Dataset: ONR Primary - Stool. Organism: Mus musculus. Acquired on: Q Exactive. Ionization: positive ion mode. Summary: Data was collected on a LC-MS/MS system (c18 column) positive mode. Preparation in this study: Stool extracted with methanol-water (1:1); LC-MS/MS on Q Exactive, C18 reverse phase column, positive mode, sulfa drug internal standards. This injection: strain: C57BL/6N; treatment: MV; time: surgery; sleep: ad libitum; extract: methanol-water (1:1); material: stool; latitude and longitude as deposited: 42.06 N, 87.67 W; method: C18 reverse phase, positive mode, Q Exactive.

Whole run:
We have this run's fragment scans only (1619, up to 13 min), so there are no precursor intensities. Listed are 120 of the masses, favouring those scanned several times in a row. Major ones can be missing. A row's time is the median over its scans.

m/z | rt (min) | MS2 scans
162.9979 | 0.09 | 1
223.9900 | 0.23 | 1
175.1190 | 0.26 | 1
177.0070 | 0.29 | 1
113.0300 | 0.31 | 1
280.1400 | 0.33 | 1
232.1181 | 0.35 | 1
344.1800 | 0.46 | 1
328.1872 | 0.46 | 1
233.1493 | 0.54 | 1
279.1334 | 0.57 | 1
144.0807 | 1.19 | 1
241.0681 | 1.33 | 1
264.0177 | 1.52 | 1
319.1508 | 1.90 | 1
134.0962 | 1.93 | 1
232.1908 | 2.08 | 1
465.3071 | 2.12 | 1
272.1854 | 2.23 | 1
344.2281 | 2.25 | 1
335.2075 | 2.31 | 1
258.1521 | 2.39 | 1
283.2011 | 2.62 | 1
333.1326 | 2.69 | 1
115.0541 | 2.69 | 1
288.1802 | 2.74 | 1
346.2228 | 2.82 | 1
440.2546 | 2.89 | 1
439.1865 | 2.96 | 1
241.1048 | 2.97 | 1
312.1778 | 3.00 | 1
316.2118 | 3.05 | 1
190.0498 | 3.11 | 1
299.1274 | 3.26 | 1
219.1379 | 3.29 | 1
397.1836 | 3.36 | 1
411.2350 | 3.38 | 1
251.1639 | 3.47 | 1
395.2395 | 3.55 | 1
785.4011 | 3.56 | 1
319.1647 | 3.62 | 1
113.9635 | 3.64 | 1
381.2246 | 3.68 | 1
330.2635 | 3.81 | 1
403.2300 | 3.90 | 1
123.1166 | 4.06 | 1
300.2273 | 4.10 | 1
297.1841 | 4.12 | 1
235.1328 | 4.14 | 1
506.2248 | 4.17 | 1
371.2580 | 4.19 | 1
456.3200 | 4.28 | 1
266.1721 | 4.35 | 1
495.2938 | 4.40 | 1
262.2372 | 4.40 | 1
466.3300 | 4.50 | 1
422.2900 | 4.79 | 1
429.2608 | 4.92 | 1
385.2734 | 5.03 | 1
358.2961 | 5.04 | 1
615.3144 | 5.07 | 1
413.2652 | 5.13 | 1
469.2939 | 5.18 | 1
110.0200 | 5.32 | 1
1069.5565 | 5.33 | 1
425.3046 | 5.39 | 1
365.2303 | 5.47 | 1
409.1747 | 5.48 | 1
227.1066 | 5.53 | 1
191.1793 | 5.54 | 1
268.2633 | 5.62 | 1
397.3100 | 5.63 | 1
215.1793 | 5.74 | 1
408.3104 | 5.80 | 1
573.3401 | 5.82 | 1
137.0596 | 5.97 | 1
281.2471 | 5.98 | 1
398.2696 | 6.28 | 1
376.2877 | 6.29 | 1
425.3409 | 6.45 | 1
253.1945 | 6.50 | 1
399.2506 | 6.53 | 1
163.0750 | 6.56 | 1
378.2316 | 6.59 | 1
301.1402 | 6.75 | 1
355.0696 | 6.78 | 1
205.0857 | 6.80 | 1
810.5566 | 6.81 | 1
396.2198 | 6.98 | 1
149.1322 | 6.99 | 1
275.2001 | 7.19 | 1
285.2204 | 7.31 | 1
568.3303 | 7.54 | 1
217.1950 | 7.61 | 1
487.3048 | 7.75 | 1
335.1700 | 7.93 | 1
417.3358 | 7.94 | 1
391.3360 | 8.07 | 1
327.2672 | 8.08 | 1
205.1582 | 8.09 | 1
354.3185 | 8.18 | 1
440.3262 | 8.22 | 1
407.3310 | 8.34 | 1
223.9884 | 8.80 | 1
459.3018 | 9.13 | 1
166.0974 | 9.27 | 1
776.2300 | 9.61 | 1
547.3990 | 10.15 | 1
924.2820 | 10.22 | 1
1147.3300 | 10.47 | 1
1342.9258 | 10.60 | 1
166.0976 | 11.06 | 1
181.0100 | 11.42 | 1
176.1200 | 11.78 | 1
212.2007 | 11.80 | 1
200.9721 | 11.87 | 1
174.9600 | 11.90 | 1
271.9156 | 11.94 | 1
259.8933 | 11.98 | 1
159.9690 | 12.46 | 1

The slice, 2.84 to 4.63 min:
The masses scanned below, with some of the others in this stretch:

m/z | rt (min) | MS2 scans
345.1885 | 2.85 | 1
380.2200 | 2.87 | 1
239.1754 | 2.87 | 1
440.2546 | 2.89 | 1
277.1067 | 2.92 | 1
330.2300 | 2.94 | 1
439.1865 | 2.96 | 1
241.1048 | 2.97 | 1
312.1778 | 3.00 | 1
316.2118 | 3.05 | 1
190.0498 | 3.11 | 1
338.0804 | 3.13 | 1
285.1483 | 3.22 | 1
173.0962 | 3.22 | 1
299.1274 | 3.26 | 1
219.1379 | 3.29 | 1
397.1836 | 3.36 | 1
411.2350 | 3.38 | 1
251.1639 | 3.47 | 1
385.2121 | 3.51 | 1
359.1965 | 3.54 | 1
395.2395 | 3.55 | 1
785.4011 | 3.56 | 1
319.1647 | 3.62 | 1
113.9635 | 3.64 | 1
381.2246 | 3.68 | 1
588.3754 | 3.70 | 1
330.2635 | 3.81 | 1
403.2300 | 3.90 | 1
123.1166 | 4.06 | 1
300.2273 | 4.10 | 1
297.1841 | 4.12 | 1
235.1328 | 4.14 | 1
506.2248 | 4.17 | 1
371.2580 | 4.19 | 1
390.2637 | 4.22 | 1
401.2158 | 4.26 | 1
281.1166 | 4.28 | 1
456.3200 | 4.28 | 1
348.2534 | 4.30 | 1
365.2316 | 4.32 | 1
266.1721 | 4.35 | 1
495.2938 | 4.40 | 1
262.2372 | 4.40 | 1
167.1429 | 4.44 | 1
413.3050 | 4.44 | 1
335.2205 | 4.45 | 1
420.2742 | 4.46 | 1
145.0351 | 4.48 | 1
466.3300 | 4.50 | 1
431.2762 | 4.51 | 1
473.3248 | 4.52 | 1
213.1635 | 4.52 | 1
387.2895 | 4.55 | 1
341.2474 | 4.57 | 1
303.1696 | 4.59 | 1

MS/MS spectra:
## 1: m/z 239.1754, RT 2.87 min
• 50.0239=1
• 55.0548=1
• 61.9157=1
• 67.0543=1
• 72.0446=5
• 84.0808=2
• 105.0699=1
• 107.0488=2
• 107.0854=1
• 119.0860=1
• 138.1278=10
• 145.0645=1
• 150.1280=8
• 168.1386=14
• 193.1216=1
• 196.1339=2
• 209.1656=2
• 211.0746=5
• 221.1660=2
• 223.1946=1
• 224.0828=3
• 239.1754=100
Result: Composition C13H23N2O2+; not identified further.
Annotated peaks:
  m/z 239.1754 precursor
  m/z 209.1656 C12H21N2O+ (CH2O lost)
  m/z 196.1339 C11H18NO2+ (C2H5N lost)
  m/z 193.1216 C12H17O2+ (CH6N2 lost)
  m/z 168.1386 C10H18NO+ (C3H5NO lost)
  m/z 150.1280 C10H16N+ (C3H7NO2 lost)
  m/z 138.1278 C9H16N+ (C4H7NO2 lost)
  m/z 119.0860 C9H11+ (C4H12N2O2 lost)
  m/z 107.0854 C8H11+ (C5H12N2O2 lost)
  m/z 107.0488 C7H7O+ (C6H16N2O lost)
  m/z 105.0699 C8H9+ (C5H14N2O2 lost)
  m/z 84.0808 C5H10N+ (C8H13NO2 lost)
  m/z 72.0446 C3H6NO+ (C10H17NO lost)
  m/z 67.0543 C5H7+ (C8H16N2O2 lost)
  m/z 55.0548 C4H7+ (C9H16N2O2 lost)

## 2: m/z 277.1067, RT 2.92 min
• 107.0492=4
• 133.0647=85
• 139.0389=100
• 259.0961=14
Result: [M+H]+ of C15H16O5; best candidate, uncertain: Oc1cccc(CC(O)Cc2c(O)cc(O)cc2O)c1. Likely class: Linear 1,3-diarylpropanoids.
Possible structures for C15H16O5 [M+H]+ (probability):
  Oc1cccc(CC(O)Cc2c(O)cc(O)cc2O)c1 68%
  OC1=CCC(C2Oc3cc(O)cc(O)c3CC2O)C=C1 8%
  something else 24%
Annotated peaks:
  m/z 259.0961 C15H15O4+ (H2O lost)
  m/z 139.0389 C7H7O3+ (C8H10O2 lost)
  m/z 133.0647 C9H9O+ (C6H8O4 lost)
  m/z 107.0492 C7H7O+ (C8H10O4 lost)

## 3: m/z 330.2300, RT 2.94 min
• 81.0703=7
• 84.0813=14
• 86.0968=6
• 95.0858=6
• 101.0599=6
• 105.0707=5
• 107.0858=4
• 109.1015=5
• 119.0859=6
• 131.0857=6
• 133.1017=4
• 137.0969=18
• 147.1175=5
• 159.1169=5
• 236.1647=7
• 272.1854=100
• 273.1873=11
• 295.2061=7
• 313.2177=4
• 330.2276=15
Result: Low-mass fragments fit 119.0859 C9H11+, 109.1015 C8H13+, 101.0599 C5H9O2+, 95.0858 C7H11+, 86.0968 C5H12N+, 84.0813 C5H10N+, 81.0703 C6H9+. No confident formula. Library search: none.

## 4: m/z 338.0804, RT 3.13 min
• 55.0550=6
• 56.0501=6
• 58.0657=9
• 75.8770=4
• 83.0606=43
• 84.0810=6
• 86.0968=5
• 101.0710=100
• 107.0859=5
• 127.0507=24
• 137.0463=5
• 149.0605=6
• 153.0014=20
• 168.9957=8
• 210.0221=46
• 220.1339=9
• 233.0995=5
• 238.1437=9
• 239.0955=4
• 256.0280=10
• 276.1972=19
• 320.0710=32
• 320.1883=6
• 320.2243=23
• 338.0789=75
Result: Likely formula C14H15N3O5S ([M+H]+, ion C14H16N3O5S+). Likely class: Benzothiazines.
Annotated peaks:
  m/z 338.0789 precursor
  m/z 320.0710 C14H14N3O4S+ (H2O lost)
  m/z 256.0280 C10H10NO5S+ (C4H6N2 lost)
  m/z 210.0221 C9H8NO3S+ (C5H8N2O2 lost)
  m/z 168.9957 C7H5O3S+ (C7H11N3O2 lost)
  m/z 153.0014 C7H5O2S+ (C7H11N3O3 lost)
  m/z 149.0605 C9H9O2+ (C5H7N3O3S lost)
  m/z 127.0507 C5H7N2O2+
  m/z 107.0859 C8H11+
  m/z 101.0710 C4H9N2O+
  m/z 84.0810 C5H10N+
  m/z 83.0606 C4H7N2+
  m/z 58.0657 C3H8N+
  m/z 56.0501 C3H6N+
  m/z 55.0550 C4H7+

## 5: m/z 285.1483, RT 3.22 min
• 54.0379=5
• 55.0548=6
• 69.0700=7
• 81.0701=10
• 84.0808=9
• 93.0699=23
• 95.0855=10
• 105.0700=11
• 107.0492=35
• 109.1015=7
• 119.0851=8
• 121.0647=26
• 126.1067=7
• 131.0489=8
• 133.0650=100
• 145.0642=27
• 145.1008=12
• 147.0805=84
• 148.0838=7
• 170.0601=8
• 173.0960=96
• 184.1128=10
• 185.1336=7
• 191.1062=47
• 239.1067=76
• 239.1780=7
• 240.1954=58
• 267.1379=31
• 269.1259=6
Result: Composition C18H21O3+; not identified further.
Annotated peaks:
  m/z 267.1379 C18H19O2+ (H2O lost)
  m/z 239.1067 C16H15O2+ (C2H6O lost)
  m/z 191.1062 C12H15O2+ (C6H6O lost)
  m/z 173.0960 C12H13O+ (C6H8O2 lost)
  m/z 147.0805 C10H11O+ (C8H10O2 lost)
  m/z 145.1008 C11H13+ (C7H8O3 lost)
  m/z 145.0642 C10H9O+ (C8H12O2 lost)
  m/z 133.0650 C9H9O+ (C9H12O2 lost)
  m/z 131.0489 C9H7O+ (C9H14O2 lost)
  m/z 121.0647 C8H9O+ (C10H12O2 lost)
  m/z 119.0851 C9H11+ (C9H10O3 lost)
  m/z 109.1015 C8H13+ (C10H8O3 lost)
  m/z 107.0492 C7H7O+ (C11H14O2 lost)
  m/z 105.0700 C8H9+ (C10H12O3 lost)
  m/z 95.0855 C7H11+ (C11H10O3 lost)
  m/z 93.0699 C7H9+ (C11H12O3 lost)
  m/z 81.0701 C6H9+
  m/z 69.0700 C5H9+
  m/z 55.0548 C4H7+

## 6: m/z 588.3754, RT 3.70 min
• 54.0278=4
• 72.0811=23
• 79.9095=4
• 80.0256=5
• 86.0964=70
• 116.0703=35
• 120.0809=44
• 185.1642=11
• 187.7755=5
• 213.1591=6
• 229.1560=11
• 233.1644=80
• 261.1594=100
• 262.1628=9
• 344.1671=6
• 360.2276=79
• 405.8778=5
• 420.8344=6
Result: Likely formula C31H49N5O6 ([M+H]+, ion C31H50N5O6+).
Annotated peaks:
  m/z 360.2276 C20H30N3O3+
  m/z 261.1594 C15H21N2O2+
  m/z 233.1644 C14H21N2O+
  m/z 213.1591 C11H21N2O2+
  m/z 185.1642 C10H21N2O+
  m/z 120.0809 C8H10N+
  m/z 116.0703 C5H10NO2+
  m/z 86.0964 C5H12N+
  m/z 72.0811 C4H10N+

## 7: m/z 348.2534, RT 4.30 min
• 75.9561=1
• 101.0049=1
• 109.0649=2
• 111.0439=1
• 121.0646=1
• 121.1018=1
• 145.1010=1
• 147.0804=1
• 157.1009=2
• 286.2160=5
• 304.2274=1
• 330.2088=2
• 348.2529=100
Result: Composition C21H34NO3+; not identified further. Likely class: Steroids and steroid derivatives.
Annotated peaks:
  m/z 348.2529 precursor
  m/z 304.2274 C19H30NO2+ (C2H4O lost)
  m/z 286.2160 C19H28NO+ (C2H6O2 lost)
  m/z 157.1009 C12H13+ (C9H21NO3 lost)
  m/z 147.0804 C10H11O+
  m/z 145.1010 C11H13+
  m/z 121.1018 C9H13+
  m/z 121.0646 C8H9O+
  m/z 111.0439 C6H7O2+
  m/z 109.0649 C7H9O+

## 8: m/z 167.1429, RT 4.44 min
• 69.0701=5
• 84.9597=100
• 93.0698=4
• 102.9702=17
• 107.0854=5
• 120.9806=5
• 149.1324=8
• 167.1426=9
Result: Composition C11H19O+; not identified further. Much of the strong signal is not assigned to this ion.

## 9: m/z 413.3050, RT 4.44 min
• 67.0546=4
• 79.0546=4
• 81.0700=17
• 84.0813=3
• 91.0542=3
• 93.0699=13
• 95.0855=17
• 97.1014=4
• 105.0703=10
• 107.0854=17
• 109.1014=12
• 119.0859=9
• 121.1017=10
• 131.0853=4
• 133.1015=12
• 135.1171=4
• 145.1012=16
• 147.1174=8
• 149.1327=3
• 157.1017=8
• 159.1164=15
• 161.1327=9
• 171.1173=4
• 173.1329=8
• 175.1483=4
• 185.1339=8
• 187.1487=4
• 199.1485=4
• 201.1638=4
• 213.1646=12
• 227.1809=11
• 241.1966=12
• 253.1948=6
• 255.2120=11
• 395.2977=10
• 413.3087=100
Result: Low-mass fragments fit 173.1329 C13H17+, 171.1173 C13H15+, 161.1327 C12H17+, 159.1164 C12H15+, 157.1017 C12H13+, 149.1327 C11H17+, 147.1174 C11H15+, 145.1012 C11H13+, 135.1171 C10H15+, 133.1015 C10H13+, 131.0853 C10H11+, 121.1017 C9H13+, 119.0859 C9H11+, 109.1014 C8H13+, 107.0854 C8H11+, 105.0703 C8H9+, 97.1014 C7H13+, 95.0855 C7H11+, 93.0699 C7H9+, 91.0542 C7H7+, 84.0813 C5H10N+, 81.0700 C6H9+, 79.0546 C6H7+, 67.0546 C5H7+. Often a marker: 91.0542 (benzyl or tropylium), 84.0813 (lysine or pipecolate immonium); isomers are possible. No confident formula. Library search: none.

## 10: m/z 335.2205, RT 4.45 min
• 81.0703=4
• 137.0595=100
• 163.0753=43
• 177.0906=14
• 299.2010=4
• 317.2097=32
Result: Composition C20H31O4+; not identified further.
Annotated peaks:
  m/z 317.2097 C20H29O3+ (H2O lost)
  m/z 299.2010 C20H27O2+ (2 H2O lost)
  m/z 177.0906 C11H13O2+ (C9H18O2 lost)
  m/z 163.0753 C10H11O2+ (C10H20O2 lost)
  m/z 137.0595 C8H9O2+ (C12H22O2 lost)
  m/z 81.0703 C6H9+

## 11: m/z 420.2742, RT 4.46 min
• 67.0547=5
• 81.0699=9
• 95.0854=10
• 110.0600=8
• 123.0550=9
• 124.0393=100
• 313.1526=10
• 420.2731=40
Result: Tentative formulas, best first: C24H38NO5+, score 0.66. Assuming C24H38NO5+: assigned product ions: 95.0854 C7H11+, 81.0699 C6H9+, 67.0547 C5H7+. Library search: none.

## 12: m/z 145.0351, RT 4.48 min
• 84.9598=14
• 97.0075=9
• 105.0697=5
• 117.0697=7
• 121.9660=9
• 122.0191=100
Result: No confident formula. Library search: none.

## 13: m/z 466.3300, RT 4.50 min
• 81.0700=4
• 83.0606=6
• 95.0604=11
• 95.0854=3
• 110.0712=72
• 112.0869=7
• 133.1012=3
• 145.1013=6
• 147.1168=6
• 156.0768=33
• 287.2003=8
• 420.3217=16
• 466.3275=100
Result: Tentative composition C25H44N3O5+.
Possible structures for C25H43N3O5 [M+H]+ (probability):
  O=C(O)CCCCCCCCCCCCCCCCCC(=O)NC(Cc1cnc[nH]1)C(=O)O (in silico) 10%
  something else 90%
Annotated peaks:
  m/z 466.3275 precursor
  m/z 420.3217 C24H42N3O3+ (CH2O2 lost)
  m/z 287.2003 C19H27O2+ (C6H17N3O3 lost)
  m/z 156.0768 C6H10N3O2+
  m/z 147.1168 C11H15+
  m/z 145.1013 C11H13+
  m/z 133.1012 C10H13+
  m/z 112.0869 C5H10N3+
  m/z 110.0712 C5H8N3+
  m/z 95.0854 C7H11+
  m/z 95.0604 C5H7N2+
  m/z 83.0606 C4H7N2+
  m/z 81.0700 C6H9+

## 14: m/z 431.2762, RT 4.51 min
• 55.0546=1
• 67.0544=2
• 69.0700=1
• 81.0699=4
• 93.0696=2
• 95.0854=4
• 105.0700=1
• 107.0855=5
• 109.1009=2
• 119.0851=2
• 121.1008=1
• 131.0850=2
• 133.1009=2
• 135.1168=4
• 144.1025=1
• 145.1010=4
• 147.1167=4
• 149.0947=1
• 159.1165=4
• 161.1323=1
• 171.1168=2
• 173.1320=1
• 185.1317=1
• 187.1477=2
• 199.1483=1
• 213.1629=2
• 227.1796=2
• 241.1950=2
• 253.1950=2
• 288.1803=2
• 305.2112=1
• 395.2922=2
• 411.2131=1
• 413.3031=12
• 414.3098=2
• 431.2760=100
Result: Likely formula C24H40O5 ([M+Na]+, ion C24H40NaO5+). Likely class: Steroids and steroid derivatives.
Possible structures for C24H40O5 [M+Na]+ (probability):
  cholic acid, CC(CCC(=O)O)C1CCC2C3C(O)CC4CC(O)CCC4(C)C3CC(O)C12C 22%
  CC(C(=O)OCCO)C1CCC2C3C(O)CC4CC(O)CCC4(C)C3CCC12C 5%
  3alpha,11beta,12beta-Trihydroxy-5beta-cholan-24-oic Acid, CC(CCC(=O)O)C1CCC2C3CCC4CC(O)CCC4(C)C3C(O)C(O)C12C 4%
  6a,12a-Dihydroxylithocholic acid, CC(CCC(=O)O)C1CCC2C3CC(O)C4CC(O)CCC4(C)C3CC(O)C12C 4%
  1,3,12-Trihydroxycholan-24-oic acid, CC(CCC(=O)O)C1CCC2C3CCC4CC(O)CC(O)C4(C)C3CC(O)C12C 3%
  something else 62%
Annotated peaks:
  m/z 431.2760 precursor
  m/z 305.2112 C19H29O3+ (C5H11NaO2 lost)
  m/z 241.1950 C18H25+
  m/z 227.1796 C17H23+
  m/z 213.1629 C16H21+
  m/z 199.1483 C15H19+
  m/z 187.1477 C14H19+
  m/z 185.1317 C14H17+
  m/z 173.1320 C13H17+
  m/z 171.1168 C13H15+
  m/z 161.1323 C12H17+
  m/z 159.1165 C12H15+
  m/z 147.1167 C11H15+
  m/z 145.1010 C11H13+
  m/z 135.1168 C10H15+
  m/z 133.1009 C10H13+
  m/z 131.0850 C10H11+
  m/z 121.1008 C9H13+
  m/z 119.0851 C9H11+
  m/z 109.1009 C8H13+
  m/z 107.0855 C8H11+
  m/z 105.0700 C8H9+
  m/z 95.0854 C7H11+
  m/z 93.0696 C7H9+
  m/z 81.0699 C6H9+
  m/z 69.0700 C5H9+
  m/z 67.0544 C5H7+
  m/z 55.0546 C4H7+

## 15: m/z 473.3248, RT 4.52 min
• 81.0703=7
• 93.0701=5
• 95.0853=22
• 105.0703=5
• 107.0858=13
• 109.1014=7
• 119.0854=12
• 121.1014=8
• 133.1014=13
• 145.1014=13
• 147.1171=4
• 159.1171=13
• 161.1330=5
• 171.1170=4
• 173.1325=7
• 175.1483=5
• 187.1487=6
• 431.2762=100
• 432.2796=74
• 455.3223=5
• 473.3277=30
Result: Likely formula C29H44O5 ([M+H]+, ion C29H45O5+).

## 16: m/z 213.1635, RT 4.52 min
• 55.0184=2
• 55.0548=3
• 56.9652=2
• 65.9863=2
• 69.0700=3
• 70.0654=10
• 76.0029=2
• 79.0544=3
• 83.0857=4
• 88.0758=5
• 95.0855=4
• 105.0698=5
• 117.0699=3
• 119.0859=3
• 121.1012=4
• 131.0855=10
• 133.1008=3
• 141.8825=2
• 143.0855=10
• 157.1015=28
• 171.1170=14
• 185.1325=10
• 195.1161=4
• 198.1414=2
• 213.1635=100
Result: Precursor loses C2H4 to 185.1325, C3H6 to 171.1170, C4H8 to 157.1015. Low-mass fragments fit 171.1170 C13H15+, 157.1015 C12H13+, 143.0855 C11H11+, 133.1008 C10H13+, 131.0855 C10H11+, 121.1012 C9H13+, 119.0859 C9H11+, 117.0699 C9H9+, 105.0698 C8H9+, 95.0855 C7H11+, 83.0857 C6H11+, 79.0544 C6H7+, 69.0700 C5H9+, 55.0548 C4H7+. No confident formula. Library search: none.

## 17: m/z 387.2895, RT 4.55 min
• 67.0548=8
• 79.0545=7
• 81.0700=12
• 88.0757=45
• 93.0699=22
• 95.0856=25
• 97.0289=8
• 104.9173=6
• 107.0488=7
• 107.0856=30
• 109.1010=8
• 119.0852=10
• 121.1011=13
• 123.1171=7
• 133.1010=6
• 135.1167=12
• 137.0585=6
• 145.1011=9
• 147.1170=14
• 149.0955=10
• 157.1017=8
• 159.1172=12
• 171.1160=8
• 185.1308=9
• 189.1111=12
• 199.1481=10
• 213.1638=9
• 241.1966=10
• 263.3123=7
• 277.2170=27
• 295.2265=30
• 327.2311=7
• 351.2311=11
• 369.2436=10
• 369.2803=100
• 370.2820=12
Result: Composition C25H39O3+; not identified further. Likely class: Steroids and steroid derivatives.
Possible structures for C25H42O5 [M+H-2H2O]+ (probability):
  CC(CC(C)C1CCC2C3C(O)CC4CC(O)CCC4(C)C3CC(O)C12C)C(=O)O 10%
  CC(CCC(=O)O)C1CCC2C3C(O)CC4CC(O)CCC4(C)C3(C)CC(O)C12C 4%
  something else 86%
Annotated peaks:
  m/z 327.2311 C22H31O2+ (C3H8O lost)
  m/z 295.2265 C18H31O3+ (C7H8 lost)
  m/z 277.2170 C18H29O2+ (C7H10O lost)
  m/z 213.1638 C16H21+ (C9H18O3 lost)
  m/z 199.1481 C15H19+ (C10H20O3 lost)
  m/z 171.1160 C13H15+
  m/z 159.1172 C12H15+
  m/z 157.1017 C12H13+
  m/z 149.0955 C10H13O+
  m/z 147.1170 C11H15+
  m/z 145.1011 C11H13+
  m/z 135.1167 C10H15+
  m/z 133.1010 C10H13+
  m/z 123.1171 C9H15+
  m/z 121.1011 C9H13+
  m/z 119.0852 C9H11+
  m/z 109.1010 C8H13+
  m/z 107.0856 C8H11+
  m/z 107.0488 C7H7O+
  m/z 97.0289 C5H5O2+
  m/z 95.0856 C7H11+
  m/z 93.0699 C7H9+
  m/z 81.0700 C6H9+
  m/z 79.0545 C6H7+
  m/z 67.0548 C5H7+

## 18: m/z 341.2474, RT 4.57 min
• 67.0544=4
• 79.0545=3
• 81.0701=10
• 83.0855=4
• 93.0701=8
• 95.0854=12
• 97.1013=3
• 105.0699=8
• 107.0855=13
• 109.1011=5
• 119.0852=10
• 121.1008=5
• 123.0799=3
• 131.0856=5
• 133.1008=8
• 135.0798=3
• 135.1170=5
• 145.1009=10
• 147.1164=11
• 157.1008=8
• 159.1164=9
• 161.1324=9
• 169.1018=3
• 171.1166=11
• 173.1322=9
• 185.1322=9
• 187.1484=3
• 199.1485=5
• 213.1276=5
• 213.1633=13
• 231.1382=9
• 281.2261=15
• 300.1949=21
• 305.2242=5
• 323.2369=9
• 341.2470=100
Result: Likely formula C23H36O4 ([M+H-2H2O]+, ion C23H33O2+). Likely class: Steroids and steroid derivatives.
Possible structures for C23H36O4 [M+H-2H2O]+ (probability):
  CC(CC(=O)O)C1CCC2C3C=CC4CC(O)CCC4(C)C3CC(O)C12C 8%
  CC(CC(=O)O)C1C=CC2C3C(O)CC4CC(O)CCC4(C)C3CCC12C (in silico) 3%
  something else 89%
Annotated peaks:
  m/z 341.2470 precursor
  m/z 323.2369 C23H31O+ (H2O lost)
  m/z 281.2261 C21H29+ (C2H4O2 lost)
  m/z 231.1382 C15H19O2+ (C8H14 lost)
  m/z 213.1633 C16H21+ (C7H12O2 lost)
  m/z 213.1276 C15H17O+ (C8H16O lost)
  m/z 199.1485 C15H19+ (C8H14O2 lost)
  m/z 187.1484 C14H19+ (C9H14O2 lost)
  m/z 185.1322 C14H17+ (C9H16O2 lost)
  m/z 173.1322 C13H17+ (C10H16O2 lost)
  m/z 171.1166 C13H15+ (C10H18O2 lost)
  m/z 169.1018 C13H13+ (C10H20O2 lost)
  m/z 161.1324 C12H17+ (C11H16O2 lost)
  m/z 159.1164 C12H15+ (C11H18O2 lost)
  m/z 157.1008 C12H13+ (C11H20O2 lost)
  m/z 147.1164 C11H15+ (C12H18O2 lost)
  m/z 145.1009 C11H13+ (C12H20O2 lost)
  m/z 135.1170 C10H15+
  m/z 135.0798 C9H11O+
  m/z 133.1008 C10H13+
  m/z 131.0856 C10H11+
  m/z 123.0799 C8H11O+
  m/z 121.1008 C9H13+
  m/z 119.0852 C9H11+
  m/z 109.1011 C8H13+
  m/z 107.0855 C8H11+
  m/z 105.0699 C8H9+
  m/z 97.1013 C7H13+
  m/z 95.0854 C7H11+
  m/z 93.0701 C7H9+
  m/z 83.0855 C6H11+
  m/z 81.0701 C6H9+
  m/z 79.0545 C6H7+
  m/z 67.0544 C5H7+

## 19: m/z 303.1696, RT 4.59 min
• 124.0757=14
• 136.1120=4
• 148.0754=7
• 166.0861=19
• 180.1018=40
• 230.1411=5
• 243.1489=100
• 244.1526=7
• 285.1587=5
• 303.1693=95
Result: Tentatively CCC1=C(C)C(=O)NC1=Cc1[nH]c(C)c(CCC(=O)O)c1C or a related isomer (C17H22N2O3, [M+H]+). Likely class: Tetrapyrroles and derivatives.
Possible structures for C17H22N2O3 [M+H]+ (probability):
  CCC1=C(C)C(=O)NC1=Cc1[nH]c(C)c(CCC(=O)O)c1C 29%
  CCC1=C(CC)C(=Cc2[nH]cc(CCC(=O)O)c2C)NC1=O 5%
  CCC1=C(C)C(=O)NC1=Cc1cc(C)c(CCCC(=O)O)[nH]1 4%
  something else 62%
Annotated peaks:
  m/z 303.1693 precursor
  m/z 285.1587 C17H21N2O2+ (H2O lost)
  m/z 243.1489 C15H19N2O+ (C2H4O2 lost)
  m/z 180.1018 C10H14NO2+ (C7H9NO lost)
  m/z 166.0861 C9H12NO2+ (C8H11NO lost)
  m/z 148.0754 C9H10NO+ (C8H13NO2 lost)
  m/z 136.1120 C9H14N+ (C8H9NO3 lost)
  m/z 124.0757 C7H10NO+ (C10H13NO2 lost)

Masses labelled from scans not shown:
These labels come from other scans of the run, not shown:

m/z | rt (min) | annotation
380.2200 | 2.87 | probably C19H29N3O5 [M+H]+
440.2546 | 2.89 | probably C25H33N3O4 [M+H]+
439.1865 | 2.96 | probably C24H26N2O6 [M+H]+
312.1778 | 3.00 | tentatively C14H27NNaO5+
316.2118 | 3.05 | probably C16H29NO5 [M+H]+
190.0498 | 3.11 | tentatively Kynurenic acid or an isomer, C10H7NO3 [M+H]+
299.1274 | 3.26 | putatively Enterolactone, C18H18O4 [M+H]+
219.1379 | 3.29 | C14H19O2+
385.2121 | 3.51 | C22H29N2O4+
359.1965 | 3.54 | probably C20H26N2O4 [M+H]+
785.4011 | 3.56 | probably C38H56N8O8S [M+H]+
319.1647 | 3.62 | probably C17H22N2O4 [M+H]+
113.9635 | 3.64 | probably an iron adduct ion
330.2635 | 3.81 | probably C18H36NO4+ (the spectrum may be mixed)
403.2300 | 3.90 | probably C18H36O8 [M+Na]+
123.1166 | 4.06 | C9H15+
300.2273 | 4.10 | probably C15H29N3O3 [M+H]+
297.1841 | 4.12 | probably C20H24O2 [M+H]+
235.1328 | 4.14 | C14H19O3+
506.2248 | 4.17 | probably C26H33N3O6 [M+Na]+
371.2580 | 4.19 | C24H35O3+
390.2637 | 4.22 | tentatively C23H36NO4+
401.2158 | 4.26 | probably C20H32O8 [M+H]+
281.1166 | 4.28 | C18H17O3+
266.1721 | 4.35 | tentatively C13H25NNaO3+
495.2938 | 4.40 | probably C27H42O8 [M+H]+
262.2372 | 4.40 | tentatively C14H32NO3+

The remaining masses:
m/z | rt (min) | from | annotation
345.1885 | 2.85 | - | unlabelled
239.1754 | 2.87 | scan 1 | C13H23N2O2+
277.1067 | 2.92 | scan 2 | tentatively Oc1cccc(CC(O)Cc2c(O)cc(O)cc2O)c1, C15H16O5 [M+H]+
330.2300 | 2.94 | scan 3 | unlabelled
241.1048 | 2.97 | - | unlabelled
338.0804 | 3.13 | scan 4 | probably C14H15N3O5S [M+H]+
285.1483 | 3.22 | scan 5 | C18H21O3+
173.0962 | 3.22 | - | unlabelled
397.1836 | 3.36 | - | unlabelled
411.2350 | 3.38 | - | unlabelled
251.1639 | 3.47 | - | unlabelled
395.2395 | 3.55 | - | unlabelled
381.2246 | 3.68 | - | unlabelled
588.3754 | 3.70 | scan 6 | probably C31H49N5O6 [M+H]+
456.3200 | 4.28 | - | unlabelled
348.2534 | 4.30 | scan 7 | C21H34NO3+
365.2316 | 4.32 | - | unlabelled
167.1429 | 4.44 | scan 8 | probably C11H19O+ (the spectrum may be mixed)
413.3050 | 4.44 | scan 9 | unlabelled
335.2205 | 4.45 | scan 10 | C20H31O4+
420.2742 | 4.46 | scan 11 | unlabelled
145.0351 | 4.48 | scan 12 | unlabelled
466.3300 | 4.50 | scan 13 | tentatively C25H44N3O5+
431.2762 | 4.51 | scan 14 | probably C24H40O5 [M+Na]+
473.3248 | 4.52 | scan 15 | probably C29H44O5 [M+H]+
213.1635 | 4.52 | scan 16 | unlabelled
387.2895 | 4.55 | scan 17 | C25H39O3+
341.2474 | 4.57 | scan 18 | probably C23H36O4 [M+H-2H2O]+
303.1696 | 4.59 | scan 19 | tentatively CCC1=C(C)C(=O)NC1=Cc1[nH]c(C)c(CCC(=O)O)c1C or an isomer, C17H22N2O3 [M+H]+